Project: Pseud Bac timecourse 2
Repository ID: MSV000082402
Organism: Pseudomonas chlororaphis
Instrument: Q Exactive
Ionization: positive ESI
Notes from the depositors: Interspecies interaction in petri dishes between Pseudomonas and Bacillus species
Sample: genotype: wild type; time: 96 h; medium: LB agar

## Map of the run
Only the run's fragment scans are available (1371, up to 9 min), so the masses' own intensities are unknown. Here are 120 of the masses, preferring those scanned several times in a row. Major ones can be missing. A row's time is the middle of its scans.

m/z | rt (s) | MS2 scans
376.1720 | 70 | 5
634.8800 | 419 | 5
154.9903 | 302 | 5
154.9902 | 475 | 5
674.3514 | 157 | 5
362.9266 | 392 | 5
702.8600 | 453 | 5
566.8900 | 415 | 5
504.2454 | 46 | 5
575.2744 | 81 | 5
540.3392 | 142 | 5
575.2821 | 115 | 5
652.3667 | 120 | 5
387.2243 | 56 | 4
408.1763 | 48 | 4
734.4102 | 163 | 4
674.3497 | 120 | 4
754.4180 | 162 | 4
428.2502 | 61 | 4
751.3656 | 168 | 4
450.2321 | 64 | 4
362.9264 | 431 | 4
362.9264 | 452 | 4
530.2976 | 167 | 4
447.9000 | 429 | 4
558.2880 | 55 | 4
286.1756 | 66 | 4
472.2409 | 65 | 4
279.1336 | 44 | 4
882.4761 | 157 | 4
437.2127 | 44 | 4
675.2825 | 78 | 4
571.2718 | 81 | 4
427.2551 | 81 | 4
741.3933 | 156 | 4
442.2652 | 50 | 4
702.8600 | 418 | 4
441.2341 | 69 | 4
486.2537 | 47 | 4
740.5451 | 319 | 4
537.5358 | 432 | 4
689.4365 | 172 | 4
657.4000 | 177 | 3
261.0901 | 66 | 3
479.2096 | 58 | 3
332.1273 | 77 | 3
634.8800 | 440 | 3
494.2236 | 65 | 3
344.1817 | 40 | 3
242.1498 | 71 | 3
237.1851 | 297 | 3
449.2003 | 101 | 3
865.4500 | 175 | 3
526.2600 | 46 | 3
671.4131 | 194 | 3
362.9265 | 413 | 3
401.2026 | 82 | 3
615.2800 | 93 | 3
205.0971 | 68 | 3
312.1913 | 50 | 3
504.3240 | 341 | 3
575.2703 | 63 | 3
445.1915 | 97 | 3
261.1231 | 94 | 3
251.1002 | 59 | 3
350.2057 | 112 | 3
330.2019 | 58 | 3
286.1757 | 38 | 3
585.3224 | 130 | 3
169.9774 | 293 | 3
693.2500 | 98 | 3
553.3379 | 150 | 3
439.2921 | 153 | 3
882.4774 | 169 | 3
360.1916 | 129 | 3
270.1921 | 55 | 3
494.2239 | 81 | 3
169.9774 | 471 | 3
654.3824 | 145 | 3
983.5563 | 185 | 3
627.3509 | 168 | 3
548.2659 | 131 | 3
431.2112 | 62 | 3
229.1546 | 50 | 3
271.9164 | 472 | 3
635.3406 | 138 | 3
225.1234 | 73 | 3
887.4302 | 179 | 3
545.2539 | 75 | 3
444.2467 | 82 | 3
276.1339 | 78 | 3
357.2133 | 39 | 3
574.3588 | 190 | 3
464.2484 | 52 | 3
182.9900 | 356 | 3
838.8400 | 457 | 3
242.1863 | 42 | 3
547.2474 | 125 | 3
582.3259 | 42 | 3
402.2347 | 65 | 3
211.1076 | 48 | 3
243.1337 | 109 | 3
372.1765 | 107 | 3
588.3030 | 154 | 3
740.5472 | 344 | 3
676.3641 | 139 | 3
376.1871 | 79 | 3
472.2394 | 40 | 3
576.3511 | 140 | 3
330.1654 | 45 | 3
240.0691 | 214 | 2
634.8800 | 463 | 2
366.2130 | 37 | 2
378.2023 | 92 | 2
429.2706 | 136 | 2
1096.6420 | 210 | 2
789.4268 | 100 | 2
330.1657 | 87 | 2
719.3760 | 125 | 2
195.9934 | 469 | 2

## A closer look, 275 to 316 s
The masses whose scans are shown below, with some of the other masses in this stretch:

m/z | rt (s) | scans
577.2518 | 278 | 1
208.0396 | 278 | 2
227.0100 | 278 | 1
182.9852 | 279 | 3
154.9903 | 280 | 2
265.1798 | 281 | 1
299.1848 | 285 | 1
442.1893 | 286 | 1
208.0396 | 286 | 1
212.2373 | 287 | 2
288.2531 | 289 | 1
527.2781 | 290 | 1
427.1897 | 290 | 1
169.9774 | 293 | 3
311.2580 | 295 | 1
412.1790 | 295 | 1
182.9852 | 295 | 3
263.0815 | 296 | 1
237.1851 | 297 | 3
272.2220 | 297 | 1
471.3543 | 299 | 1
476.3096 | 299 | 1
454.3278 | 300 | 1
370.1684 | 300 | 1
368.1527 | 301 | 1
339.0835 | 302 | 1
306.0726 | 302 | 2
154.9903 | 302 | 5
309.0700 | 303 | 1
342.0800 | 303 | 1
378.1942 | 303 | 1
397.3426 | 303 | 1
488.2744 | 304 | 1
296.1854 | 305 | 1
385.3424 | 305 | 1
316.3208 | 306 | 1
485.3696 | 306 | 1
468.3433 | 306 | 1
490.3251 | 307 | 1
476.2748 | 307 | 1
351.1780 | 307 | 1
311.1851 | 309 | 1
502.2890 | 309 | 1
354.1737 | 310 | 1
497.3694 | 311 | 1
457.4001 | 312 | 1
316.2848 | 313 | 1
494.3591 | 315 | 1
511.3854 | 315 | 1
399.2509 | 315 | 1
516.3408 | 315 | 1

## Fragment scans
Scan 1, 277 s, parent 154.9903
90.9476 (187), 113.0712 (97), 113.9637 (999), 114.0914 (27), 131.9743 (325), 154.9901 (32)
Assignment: Likely inorganic or metal-containing ion. Estimated probability 0.80.

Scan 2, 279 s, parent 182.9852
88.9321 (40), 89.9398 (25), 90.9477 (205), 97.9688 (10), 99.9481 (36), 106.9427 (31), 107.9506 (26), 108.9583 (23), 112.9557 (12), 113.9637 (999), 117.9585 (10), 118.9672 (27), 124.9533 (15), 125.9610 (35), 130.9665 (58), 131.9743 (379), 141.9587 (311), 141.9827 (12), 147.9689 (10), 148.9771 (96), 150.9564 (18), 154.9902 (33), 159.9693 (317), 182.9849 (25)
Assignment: Likely inorganic or metal-containing ion. Estimated probability 0.80.

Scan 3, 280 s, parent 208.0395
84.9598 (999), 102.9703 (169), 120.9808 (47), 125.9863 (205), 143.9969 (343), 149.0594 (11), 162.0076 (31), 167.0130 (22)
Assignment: Likely calcium adduct ion: CaC7H10N3O2+. Estimated probability 0.80.

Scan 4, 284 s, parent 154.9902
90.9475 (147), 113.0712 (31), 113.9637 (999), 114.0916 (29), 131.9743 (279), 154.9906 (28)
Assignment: Likely inorganic or metal-containing ion. Estimated probability 0.80.

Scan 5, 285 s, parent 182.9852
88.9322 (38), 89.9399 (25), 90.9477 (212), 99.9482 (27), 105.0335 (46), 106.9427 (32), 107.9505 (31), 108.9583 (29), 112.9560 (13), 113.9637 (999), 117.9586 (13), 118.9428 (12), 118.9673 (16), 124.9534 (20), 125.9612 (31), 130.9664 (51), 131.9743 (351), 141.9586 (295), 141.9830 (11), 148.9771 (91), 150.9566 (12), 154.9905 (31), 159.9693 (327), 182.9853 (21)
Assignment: Likely inorganic or metal-containing ion. Estimated probability 0.80.

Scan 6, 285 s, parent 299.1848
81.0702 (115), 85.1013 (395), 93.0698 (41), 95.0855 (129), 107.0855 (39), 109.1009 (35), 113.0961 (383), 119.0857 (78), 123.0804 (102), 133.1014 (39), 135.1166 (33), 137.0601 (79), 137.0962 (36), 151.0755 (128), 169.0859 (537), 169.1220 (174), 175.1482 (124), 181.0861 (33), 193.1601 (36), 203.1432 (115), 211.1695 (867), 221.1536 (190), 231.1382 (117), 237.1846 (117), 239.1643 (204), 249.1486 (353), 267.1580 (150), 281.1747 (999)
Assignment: The ion is C16H27O5+. Estimated probability 0.95.
Peak assignments:
  281.1747 C16H25O4+ (H2O lost)
  267.1580 C15H23O4+ (CH4O lost)
  249.1486 C15H21O3+
  239.1643 C14H23O3+ (C2H4O2 lost)
  237.1846 C15H25O2+ (CH2O3 lost)
  231.1382 C15H19O2+
  221.1536 C14H21O2+ (C2H6O3 lost)
  211.1695 C13H23O2+ (C3H4O3 lost)
  203.1432 C14H19O+
  175.1482 C13H19+
  169.1220 C10H17O2+
  169.0859 C9H13O3+
  151.0755 C9H11O2+
  137.0601 C8H9O2+
  123.0804 C8H11O+
  119.0857 C9H11+
  113.0961 C7H13O+
  95.0855 C7H11+
  93.0698 C7H9+
  85.1013 C6H13+
  81.0702 C6H9+

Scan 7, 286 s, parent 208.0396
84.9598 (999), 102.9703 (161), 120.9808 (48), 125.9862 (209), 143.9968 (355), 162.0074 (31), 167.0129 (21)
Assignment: Likely calcium adduct ion: CaC7H10N3O2+. Estimated probability 0.80.

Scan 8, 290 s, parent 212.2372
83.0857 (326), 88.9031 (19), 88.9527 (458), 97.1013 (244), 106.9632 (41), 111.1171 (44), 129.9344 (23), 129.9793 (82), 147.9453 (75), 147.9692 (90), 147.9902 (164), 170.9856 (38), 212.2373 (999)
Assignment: The ion is C14H30N+.

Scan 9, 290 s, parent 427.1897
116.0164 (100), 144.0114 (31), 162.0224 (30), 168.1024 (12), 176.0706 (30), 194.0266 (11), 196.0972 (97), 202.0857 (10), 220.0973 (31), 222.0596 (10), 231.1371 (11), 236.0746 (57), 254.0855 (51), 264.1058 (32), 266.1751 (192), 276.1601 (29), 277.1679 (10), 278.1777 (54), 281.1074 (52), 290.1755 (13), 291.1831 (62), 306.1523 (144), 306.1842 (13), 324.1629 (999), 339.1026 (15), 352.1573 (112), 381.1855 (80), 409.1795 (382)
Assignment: Likely formula C20H30N2O6S ([M+H]+, ion C20H31N2O6S+). Estimated probability 0.97.
Peak assignments:
  409.1795 C20H29N2O5S+ (H2O lost)
  381.1855 C19H29N2O4S+ (CH2O2 lost)
  352.1573 C18H26NO4S+ (C2H5NO2 lost)
  324.1629 C17H26NO3S+
  306.1523 C17H24NO2S+
  266.1751 C15H24NO3+
  254.0855 C12H16NO3S+
  236.0746 C12H14NO2S+
  196.0972 C10H14NO3+
  116.0164 C4H6NOS+

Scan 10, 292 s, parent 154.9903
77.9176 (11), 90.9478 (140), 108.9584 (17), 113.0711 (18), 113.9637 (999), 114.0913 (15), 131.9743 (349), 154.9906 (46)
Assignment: Likely inorganic or metal-containing ion. Estimated probability 0.80.

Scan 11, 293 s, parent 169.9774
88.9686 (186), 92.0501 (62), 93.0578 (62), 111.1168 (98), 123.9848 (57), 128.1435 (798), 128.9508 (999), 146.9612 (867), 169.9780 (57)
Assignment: Likely inorganic or metal-containing ion. Estimated probability 0.80.

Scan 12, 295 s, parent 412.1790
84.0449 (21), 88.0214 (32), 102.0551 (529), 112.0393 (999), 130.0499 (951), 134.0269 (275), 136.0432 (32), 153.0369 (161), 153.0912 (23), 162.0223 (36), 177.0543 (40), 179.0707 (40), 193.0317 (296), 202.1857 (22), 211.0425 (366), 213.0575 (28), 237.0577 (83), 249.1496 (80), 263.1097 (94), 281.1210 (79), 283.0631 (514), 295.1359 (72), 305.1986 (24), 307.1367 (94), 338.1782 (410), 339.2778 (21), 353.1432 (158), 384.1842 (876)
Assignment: The ion is C20H30NO6S+. Estimated probability 0.99.
Peak assignments:
  384.1842 C19H30NO5S+ (CO lost)
  353.1432 C18H25O5S+ (C2H5NO lost)
  338.1782 C18H28NO3S+ (C2H2O3 lost)
  307.1367 C17H23O3S+
  295.1359 C16H23O3S+
  283.0631 C13H15O5S+
  281.1210 C15H21O3S+
  263.1097 C15H19O2S+
  249.1496 C15H21O3+
  237.0577 C12H13O3S+
  211.0425 C10H11O3S+
  193.0317 C10H9O2S+
  179.0707 C10H11O3+
  153.0369 C8H9OS+
  134.0269 C4H8NO2S+
  130.0499 C5H8NO3+
  112.0393 C5H6NO2+
  102.0551 C4H8NO2+

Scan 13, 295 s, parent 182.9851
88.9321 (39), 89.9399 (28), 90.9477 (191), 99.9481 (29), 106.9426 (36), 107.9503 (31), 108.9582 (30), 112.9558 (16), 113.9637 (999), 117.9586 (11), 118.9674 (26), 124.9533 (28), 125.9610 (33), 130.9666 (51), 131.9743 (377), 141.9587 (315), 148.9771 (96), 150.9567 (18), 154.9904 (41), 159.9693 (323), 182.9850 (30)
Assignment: Likely inorganic or metal-containing ion. Estimated probability 0.80.

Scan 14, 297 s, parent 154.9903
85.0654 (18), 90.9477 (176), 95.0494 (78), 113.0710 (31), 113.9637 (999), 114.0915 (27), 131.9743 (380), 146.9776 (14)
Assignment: Likely iron adduct ion: FeC4H7N2O+. Estimated probability 0.86.

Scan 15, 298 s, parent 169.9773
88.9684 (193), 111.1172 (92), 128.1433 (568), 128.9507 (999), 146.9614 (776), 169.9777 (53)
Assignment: Likely inorganic or metal-containing ion. Estimated probability 0.80.

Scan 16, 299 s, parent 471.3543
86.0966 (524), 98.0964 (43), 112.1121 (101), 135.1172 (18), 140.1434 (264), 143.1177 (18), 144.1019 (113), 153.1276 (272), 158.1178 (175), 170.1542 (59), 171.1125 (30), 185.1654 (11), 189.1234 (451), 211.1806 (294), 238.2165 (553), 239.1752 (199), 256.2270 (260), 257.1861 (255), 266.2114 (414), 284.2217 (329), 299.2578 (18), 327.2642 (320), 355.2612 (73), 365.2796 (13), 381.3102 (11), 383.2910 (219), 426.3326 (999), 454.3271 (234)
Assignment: The ion is C24H47N4O5+. Estimated probability 0.99.
Peak assignments:
  454.3271 C24H44N3O5+ (NH3 lost)
  426.3326 C23H44N3O4+ (CH3NO lost)
  383.2910 C21H39N2O4+ (C3H8N2O lost)
  327.2642 C18H35N2O3+
  284.2217 C16H30NO3+
  266.2114 C16H28NO2+
  257.1861 C13H25N2O3+
  256.2270 C15H30NO2+
  239.1752 C13H23N2O2+
  238.2165 C15H28NO+
  211.1806 C12H23N2O+
  189.1234 C8H17N2O3+
  170.1542 C10H20NO+
  158.1178 C8H16NO2+
  153.1276 C10H17O+
  144.1019 C7H14NO2+
  140.1434 C9H18N+
  112.1121 C7H14N+
  98.0964 C6H12N+
  86.0966 C5H12N+

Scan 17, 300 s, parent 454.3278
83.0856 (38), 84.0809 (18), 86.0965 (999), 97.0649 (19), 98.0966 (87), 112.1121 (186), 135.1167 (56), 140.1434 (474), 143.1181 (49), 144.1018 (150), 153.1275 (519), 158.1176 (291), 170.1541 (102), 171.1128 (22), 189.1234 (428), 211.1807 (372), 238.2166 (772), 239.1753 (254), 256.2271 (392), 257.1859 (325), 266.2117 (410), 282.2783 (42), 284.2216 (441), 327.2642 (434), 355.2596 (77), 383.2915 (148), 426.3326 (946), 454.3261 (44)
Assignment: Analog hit: Xefoampeptide B | CCCCCCCC1CC(=O)NC(CC(C)C)C(=O)NC(CC(C)C)C(=O)NC(C(C)C)C(=O)O1 | [M+H]+ | delta -42.0470 | -C3H6. That gives C24H43N3O5 ([M+H]+). The formula is firmer than the structure.
Peak assignments:
  454.3261 C24H44N3O5+ (precursor)
  426.3326 C23H44N3O4+ (CO lost)
  383.2915 C21H39N2O4+ (C3H5NO lost)
  355.2596 C19H35N2O4+ (C5H9NO lost)
  284.2216 C16H30NO3+
  266.2117 C16H28NO2+
  257.1859 C13H25N2O3+
  256.2271 C15H30NO2+
  239.1753 C13H23N2O2+
  238.2166 C15H28NO+
  211.1807 C12H23N2O+
  189.1234 C8H17N2O3+
  171.1128 C8H15N2O2+
  170.1541 C10H20NO+
  153.1275 C10H17O+
  144.1018 C7H14NO2+
  143.1181 C7H15N2O+
  140.1434 C9H18N+
  135.1167 C10H15+
  112.1121 C7H14N+
  98.0966 C6H12N+

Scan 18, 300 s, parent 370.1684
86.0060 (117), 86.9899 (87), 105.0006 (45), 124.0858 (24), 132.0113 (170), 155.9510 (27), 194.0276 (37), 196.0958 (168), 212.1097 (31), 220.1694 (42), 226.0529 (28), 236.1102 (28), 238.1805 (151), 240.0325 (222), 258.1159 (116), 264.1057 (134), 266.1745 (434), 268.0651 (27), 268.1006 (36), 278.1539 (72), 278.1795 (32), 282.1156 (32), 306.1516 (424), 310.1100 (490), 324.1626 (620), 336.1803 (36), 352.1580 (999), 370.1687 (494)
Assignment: Likely formula C18H27NO5S ([M+H]+, ion C18H28NO5S+). Estimated probability 0.98.
Peak assignments:
  370.1687 C18H28NO5S+ (precursor)
  352.1580 C18H26NO4S+ (H2O lost)
  324.1626 C17H26NO3S+ (CH2O2 lost)
  310.1100 C15H20NO4S+ (C3H8O lost)
  306.1516 C17H24NO2S+ (CH2O2 + H2O lost)
  266.1745 C15H24NO3+
  264.1057 C14H18NO2S+
  258.1159 C12H20NO3S+
  240.0325 C10H10NO4S+
  238.1805 C14H24NO2+
  220.1694 C14H22NO+
  132.0113 C4H6NO2S+
  105.0006 C3H5O2S+
  86.9899 C3H3OS+
  86.0060 C3H4NS+

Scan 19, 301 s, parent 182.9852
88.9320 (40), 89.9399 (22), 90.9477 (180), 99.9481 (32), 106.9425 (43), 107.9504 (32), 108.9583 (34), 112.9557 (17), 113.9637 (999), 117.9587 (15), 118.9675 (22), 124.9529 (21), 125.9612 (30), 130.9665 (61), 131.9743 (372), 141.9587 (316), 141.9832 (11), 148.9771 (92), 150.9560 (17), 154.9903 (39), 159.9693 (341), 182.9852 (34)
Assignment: Likely inorganic or metal-containing ion. Estimated probability 0.80.

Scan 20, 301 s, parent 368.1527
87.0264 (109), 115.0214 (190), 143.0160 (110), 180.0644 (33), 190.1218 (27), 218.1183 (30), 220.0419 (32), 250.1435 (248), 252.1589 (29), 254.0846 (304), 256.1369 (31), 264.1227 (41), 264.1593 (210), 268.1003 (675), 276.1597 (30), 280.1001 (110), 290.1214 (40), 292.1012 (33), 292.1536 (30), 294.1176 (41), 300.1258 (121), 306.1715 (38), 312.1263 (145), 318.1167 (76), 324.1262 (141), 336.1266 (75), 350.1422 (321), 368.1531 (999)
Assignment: Likely formula C18H25NO5S ([M+H]+, ion C18H26NO5S+). Estimated probability 0.80.
Peak assignments:
  368.1531 C18H26NO5S+ (precursor)
  350.1422 C18H24NO4S+ (H2O lost)
  336.1266 C17H22NO4S+ (CH4O lost)
  324.1262 C16H22NO4S+ (C2H4O lost)
  318.1167 C17H20NO3S+
  312.1263 C15H22NO4S+ (C3H4O lost)
  306.1715 C17H24NO4+ (CH2OS lost)
  300.1258 C14H22NO4S+ (C4H4O lost)
  292.1536 C16H22NO4+ (C2H4OS lost)
  292.1012 C15H18NO3S+ (C3H8O2 lost)
  290.1214 C16H20NO2S+ (C2H6O3 lost)
  280.1001 C14H18NO3S+ (C4H8O2 lost)
  276.1597 C16H22NO3+ (C2H4O2S lost)
  268.1003 C13H18NO3S+
  264.1593 C15H22NO3+
  264.1227 C14H18NO4+
  256.1369 C13H22NO2S+
  254.0846 C12H16NO3S+
  252.1589 C14H22NO3+
  250.1435 C14H20NO3+
  220.0419 C11H10NO2S+
  218.1183 C13H16NO2+
  143.0160 C6H7O2S+
  115.0214 C5H7OS+
  87.0264 C4H7S+

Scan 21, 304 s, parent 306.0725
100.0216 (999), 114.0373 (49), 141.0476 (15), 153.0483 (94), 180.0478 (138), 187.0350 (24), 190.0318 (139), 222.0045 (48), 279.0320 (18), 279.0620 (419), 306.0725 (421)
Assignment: Likely formula C14H15N3OS2 ([M+H]+, ion C14H16N3OS2+). Estimated probability 0.74.
Peak assignments:
  306.0725 C14H16N3OS2+ (precursor)
  279.0620 C13H15N2OS2+ (HCN lost)
  222.0045 C10H8NOS2+ (C4H8N2 lost)
  190.0318 C10H8NOS+
  180.0478 C9H10NOS+
  153.0483 C7H9N2S+
  114.0373 C5H8NS+
  100.0216 C4H6NS+
Ranked candidates for C14H15N3OS2 [M+H]+:
  CN1C(C#N)CSC1C1CSC(c2ccccc2O)=N1 (in silico) (0.16)
  not listed (0.84)

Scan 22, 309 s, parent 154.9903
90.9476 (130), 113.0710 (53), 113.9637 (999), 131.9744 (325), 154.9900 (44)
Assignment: Likely inorganic or metal-containing ion. Estimated probability 0.80.

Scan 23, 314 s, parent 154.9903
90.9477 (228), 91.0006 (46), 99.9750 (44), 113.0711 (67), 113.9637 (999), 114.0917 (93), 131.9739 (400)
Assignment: Likely inorganic or metal-containing ion. Estimated probability 0.80.

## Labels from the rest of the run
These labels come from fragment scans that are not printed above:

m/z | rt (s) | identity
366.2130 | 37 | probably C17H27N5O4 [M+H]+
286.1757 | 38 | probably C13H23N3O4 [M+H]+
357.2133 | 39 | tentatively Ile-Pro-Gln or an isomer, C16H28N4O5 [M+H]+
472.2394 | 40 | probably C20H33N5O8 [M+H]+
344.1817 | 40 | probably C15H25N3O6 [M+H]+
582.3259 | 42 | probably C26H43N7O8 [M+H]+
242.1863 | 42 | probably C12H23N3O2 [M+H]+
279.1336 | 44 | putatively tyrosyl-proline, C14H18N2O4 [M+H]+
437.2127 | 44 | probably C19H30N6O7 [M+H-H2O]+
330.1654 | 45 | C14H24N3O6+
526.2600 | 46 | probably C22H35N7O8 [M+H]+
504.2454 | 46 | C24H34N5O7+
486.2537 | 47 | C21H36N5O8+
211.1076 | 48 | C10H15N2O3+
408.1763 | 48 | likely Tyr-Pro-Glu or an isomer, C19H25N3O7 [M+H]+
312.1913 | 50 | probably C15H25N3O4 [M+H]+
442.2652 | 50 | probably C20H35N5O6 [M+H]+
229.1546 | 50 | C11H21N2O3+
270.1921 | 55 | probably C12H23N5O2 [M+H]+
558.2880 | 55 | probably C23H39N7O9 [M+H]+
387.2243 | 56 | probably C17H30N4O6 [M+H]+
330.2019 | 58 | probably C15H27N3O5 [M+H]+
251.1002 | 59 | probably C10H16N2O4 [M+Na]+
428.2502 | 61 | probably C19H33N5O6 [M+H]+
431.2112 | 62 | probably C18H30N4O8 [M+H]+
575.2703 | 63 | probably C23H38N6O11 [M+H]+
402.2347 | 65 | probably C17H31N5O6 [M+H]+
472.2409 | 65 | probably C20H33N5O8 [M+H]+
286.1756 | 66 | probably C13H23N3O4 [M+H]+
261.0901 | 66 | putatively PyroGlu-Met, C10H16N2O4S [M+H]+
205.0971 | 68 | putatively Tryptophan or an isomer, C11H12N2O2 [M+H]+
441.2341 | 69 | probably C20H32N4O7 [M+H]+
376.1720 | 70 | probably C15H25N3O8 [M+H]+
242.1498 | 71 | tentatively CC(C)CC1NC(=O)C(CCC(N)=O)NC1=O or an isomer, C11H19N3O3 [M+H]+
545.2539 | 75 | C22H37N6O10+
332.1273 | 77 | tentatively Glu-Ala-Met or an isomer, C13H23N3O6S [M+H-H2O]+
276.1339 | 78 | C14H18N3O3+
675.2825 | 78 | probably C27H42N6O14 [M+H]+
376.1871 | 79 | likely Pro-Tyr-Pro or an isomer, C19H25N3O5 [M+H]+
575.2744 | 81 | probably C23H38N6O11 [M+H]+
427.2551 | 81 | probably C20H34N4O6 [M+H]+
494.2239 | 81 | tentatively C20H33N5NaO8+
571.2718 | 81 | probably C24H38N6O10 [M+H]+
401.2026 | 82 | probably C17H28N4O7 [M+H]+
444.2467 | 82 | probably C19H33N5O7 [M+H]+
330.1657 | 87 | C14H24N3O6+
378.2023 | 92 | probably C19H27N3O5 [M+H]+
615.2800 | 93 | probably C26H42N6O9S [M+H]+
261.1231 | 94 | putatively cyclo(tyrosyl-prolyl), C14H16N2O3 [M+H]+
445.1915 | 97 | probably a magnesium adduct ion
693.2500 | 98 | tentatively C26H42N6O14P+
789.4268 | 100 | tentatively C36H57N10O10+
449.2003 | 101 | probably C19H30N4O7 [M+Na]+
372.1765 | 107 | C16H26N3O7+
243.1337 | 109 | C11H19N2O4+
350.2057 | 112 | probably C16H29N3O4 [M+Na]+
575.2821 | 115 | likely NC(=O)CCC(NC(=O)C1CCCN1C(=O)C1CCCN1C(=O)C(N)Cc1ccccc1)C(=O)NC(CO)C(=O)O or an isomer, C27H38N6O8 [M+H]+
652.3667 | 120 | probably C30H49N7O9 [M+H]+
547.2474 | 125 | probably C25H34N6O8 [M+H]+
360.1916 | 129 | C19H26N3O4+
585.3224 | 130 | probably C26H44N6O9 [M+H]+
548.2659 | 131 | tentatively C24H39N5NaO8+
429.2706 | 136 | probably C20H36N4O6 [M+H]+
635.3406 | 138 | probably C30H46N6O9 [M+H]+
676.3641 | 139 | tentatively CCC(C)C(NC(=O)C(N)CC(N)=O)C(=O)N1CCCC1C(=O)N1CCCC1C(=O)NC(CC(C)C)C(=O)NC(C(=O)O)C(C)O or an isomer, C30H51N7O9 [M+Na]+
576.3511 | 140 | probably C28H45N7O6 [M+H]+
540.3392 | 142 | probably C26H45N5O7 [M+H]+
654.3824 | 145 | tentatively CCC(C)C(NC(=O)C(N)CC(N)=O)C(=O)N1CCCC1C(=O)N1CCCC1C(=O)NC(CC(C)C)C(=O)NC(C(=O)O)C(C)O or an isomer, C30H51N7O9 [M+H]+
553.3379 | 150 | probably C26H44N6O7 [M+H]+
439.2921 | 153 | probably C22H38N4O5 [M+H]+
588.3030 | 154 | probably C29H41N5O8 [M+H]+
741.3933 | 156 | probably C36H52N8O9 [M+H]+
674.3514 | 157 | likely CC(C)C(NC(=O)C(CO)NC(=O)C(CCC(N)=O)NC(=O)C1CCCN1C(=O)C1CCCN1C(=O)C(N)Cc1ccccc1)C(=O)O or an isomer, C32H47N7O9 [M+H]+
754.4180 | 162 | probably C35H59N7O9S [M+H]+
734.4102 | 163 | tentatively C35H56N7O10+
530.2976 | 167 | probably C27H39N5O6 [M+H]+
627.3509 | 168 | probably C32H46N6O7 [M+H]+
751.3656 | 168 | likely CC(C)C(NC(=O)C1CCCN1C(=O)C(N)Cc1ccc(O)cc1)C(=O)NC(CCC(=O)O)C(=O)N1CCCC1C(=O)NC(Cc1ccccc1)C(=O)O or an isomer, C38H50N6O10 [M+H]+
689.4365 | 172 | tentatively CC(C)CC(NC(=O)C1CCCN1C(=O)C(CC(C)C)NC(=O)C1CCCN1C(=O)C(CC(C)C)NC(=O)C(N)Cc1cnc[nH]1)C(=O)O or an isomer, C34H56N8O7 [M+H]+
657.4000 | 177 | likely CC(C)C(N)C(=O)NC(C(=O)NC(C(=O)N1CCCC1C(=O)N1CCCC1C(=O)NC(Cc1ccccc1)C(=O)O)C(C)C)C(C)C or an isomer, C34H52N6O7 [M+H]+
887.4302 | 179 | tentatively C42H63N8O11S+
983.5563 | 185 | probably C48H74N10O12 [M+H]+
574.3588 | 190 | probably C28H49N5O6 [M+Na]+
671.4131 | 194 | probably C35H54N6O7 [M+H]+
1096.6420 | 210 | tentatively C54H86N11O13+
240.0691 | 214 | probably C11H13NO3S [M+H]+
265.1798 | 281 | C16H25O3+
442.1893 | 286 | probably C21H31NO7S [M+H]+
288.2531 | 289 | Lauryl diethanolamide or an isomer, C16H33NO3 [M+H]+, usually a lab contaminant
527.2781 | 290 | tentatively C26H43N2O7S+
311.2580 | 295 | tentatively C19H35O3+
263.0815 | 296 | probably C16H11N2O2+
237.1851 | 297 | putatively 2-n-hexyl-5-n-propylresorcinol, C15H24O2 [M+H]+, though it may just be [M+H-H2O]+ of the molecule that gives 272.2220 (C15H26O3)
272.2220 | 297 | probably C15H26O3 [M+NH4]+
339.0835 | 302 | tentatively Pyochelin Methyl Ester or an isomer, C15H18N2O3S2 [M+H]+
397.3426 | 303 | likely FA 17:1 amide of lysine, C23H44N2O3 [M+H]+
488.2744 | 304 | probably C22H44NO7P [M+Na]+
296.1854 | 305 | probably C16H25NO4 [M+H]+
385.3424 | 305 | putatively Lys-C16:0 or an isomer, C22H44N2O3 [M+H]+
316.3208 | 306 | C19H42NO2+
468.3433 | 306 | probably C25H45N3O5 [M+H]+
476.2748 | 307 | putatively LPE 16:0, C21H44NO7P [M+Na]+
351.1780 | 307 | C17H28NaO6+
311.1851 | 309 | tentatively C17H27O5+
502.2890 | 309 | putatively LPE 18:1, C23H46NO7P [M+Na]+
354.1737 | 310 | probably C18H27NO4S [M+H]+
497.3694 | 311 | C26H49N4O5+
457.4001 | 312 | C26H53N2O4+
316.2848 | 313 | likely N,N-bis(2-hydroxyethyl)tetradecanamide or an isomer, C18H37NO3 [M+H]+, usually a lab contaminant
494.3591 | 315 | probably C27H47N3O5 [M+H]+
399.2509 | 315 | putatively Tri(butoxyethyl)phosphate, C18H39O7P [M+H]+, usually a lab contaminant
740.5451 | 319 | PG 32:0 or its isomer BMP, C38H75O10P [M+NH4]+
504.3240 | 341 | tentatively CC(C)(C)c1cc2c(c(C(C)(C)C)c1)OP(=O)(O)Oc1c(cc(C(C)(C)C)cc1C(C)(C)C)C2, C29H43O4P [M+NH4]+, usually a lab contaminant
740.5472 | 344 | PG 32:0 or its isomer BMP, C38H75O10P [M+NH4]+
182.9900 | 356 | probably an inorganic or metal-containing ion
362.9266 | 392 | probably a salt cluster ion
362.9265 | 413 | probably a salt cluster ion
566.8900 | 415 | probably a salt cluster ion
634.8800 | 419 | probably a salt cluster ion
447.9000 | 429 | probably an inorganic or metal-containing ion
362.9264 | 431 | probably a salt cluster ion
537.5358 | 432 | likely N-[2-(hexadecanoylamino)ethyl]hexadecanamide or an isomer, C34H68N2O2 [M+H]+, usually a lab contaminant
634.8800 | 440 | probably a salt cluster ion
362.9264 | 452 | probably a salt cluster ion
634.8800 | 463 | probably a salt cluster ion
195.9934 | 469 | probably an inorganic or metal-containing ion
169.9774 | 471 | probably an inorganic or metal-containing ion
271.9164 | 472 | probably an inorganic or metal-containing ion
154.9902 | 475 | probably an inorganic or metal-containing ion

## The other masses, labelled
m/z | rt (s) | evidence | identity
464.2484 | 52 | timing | probably [M+Na]+ of the molecule that gives 442.2652 (C20H35N5O6)
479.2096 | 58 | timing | probably [2M+Na]+ of the molecule that gives 251.1002 (C10H16N2O4)
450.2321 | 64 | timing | probably [M+Na]+ of the molecule that gives 428.2502 (C19H33N5O6)
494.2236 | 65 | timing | probably [M+Na]+ of the molecule that gives 472.2409 (C20H33N5O8)
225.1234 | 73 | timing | probably [M+H-NH3]+ of the molecule that gives 242.1498 (tentatively CC(C)CC1NC(=O)C(CCC(N)=O)NC1=O or an isomer)
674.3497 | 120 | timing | probably [M+Na]+ of the molecule that gives 652.3667 (C30H49N7O9)
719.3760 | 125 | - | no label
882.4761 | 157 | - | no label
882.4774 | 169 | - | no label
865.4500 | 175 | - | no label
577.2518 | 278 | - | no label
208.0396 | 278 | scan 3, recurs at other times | probably a calcium adduct ion (perhaps background, or a peak's tail)
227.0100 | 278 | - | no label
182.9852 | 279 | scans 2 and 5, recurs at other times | probably an inorganic or metal-containing ion (perhaps background, or a peak's tail)
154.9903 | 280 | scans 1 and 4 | probably an inorganic or metal-containing ion
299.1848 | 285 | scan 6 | C16H27O5+
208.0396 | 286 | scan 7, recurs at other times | probably a calcium adduct ion (perhaps background, or a peak's tail)
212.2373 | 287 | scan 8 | probably C14H30N+
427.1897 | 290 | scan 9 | probably C20H30N2O6S [M+H]+
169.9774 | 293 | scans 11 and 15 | probably an inorganic or metal-containing ion
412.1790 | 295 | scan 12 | C20H30NO6S+
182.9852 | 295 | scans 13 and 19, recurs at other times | probably an inorganic or metal-containing ion (perhaps background, or a peak's tail)
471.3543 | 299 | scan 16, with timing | probably [M+NH4]+ of the molecule that gives 454.3278 (C24H43N3O5)
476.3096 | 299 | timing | probably [M+Na]+ of the molecule that gives 454.3278 (C24H43N3O5)
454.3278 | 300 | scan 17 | probably C24H43N3O5 [M+H]+
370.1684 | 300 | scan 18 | probably C18H27NO5S [M+H]+
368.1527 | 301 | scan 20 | probably C18H25NO5S [M+H]+
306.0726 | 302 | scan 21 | probably C14H15N3OS2 [M+H]+
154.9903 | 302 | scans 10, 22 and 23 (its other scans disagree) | probably an inorganic or metal-containing ion
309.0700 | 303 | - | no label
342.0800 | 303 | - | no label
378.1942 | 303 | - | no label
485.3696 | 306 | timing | probably [M+NH4]+ of the molecule that gives 468.3433 (C25H45N3O5)
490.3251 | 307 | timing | probably [M+Na]+ of the molecule that gives 468.3433 (C25H45N3O5)
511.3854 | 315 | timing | probably [M+NH4]+ of the molecule that gives 494.3591 (C27H47N3O5)
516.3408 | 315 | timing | probably [M+Na]+ of the molecule that gives 494.3591 (C27H47N3O5)
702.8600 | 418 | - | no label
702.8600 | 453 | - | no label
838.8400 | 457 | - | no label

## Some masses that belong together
- At 50 s, 2 masses probably come from one molecule, C20H35N5O6: 442.2652 [M+H]+ and 464.2484 [M+Na]+.
- At 59 s, 2 masses probably come from one molecule, C10H16N2O4: 251.1002 [M+Na]+ and 479.2096 [2M+Na]+.
- At 61 s, 2 masses probably come from one molecule, C19H33N5O6: 428.2502 [M+H]+ and 450.2321 [M+Na]+.
- At 65 s, 2 masses probably come from one molecule, C20H33N5O8: 472.2409 [M+H]+ and 494.2236 [M+Na]+.
- At 71 s, 2 masses probably come from one molecule, tentatively CC(C)CC1NC(=O)C(CCC(N)=O)NC1=O or an isomer (C11H19N3O3): 242.1498 [M+H]+ and 225.1234 [M+H-NH3]+.
- At 120 s, 2 masses probably come from one molecule, C30H49N7O9: 652.3667 [M+H]+ and 674.3497 [M+Na]+.
- At 300 s, 3 masses probably come from one molecule, C24H43N3O5: 454.3278 [M+H]+, 476.3096 [M+Na]+ and 471.3543 [M+NH4]+.
- At 306 s, 3 masses probably come from one molecule, C25H45N3O5: 468.3433 [M+H]+, 490.3251 [M+Na]+ and 485.3696 [M+NH4]+.
- At 315 s, 3 masses probably come from one molecule, C27H47N3O5: 494.3591 [M+H]+, 516.3408 [M+Na]+ and 511.3854 [M+NH4]+.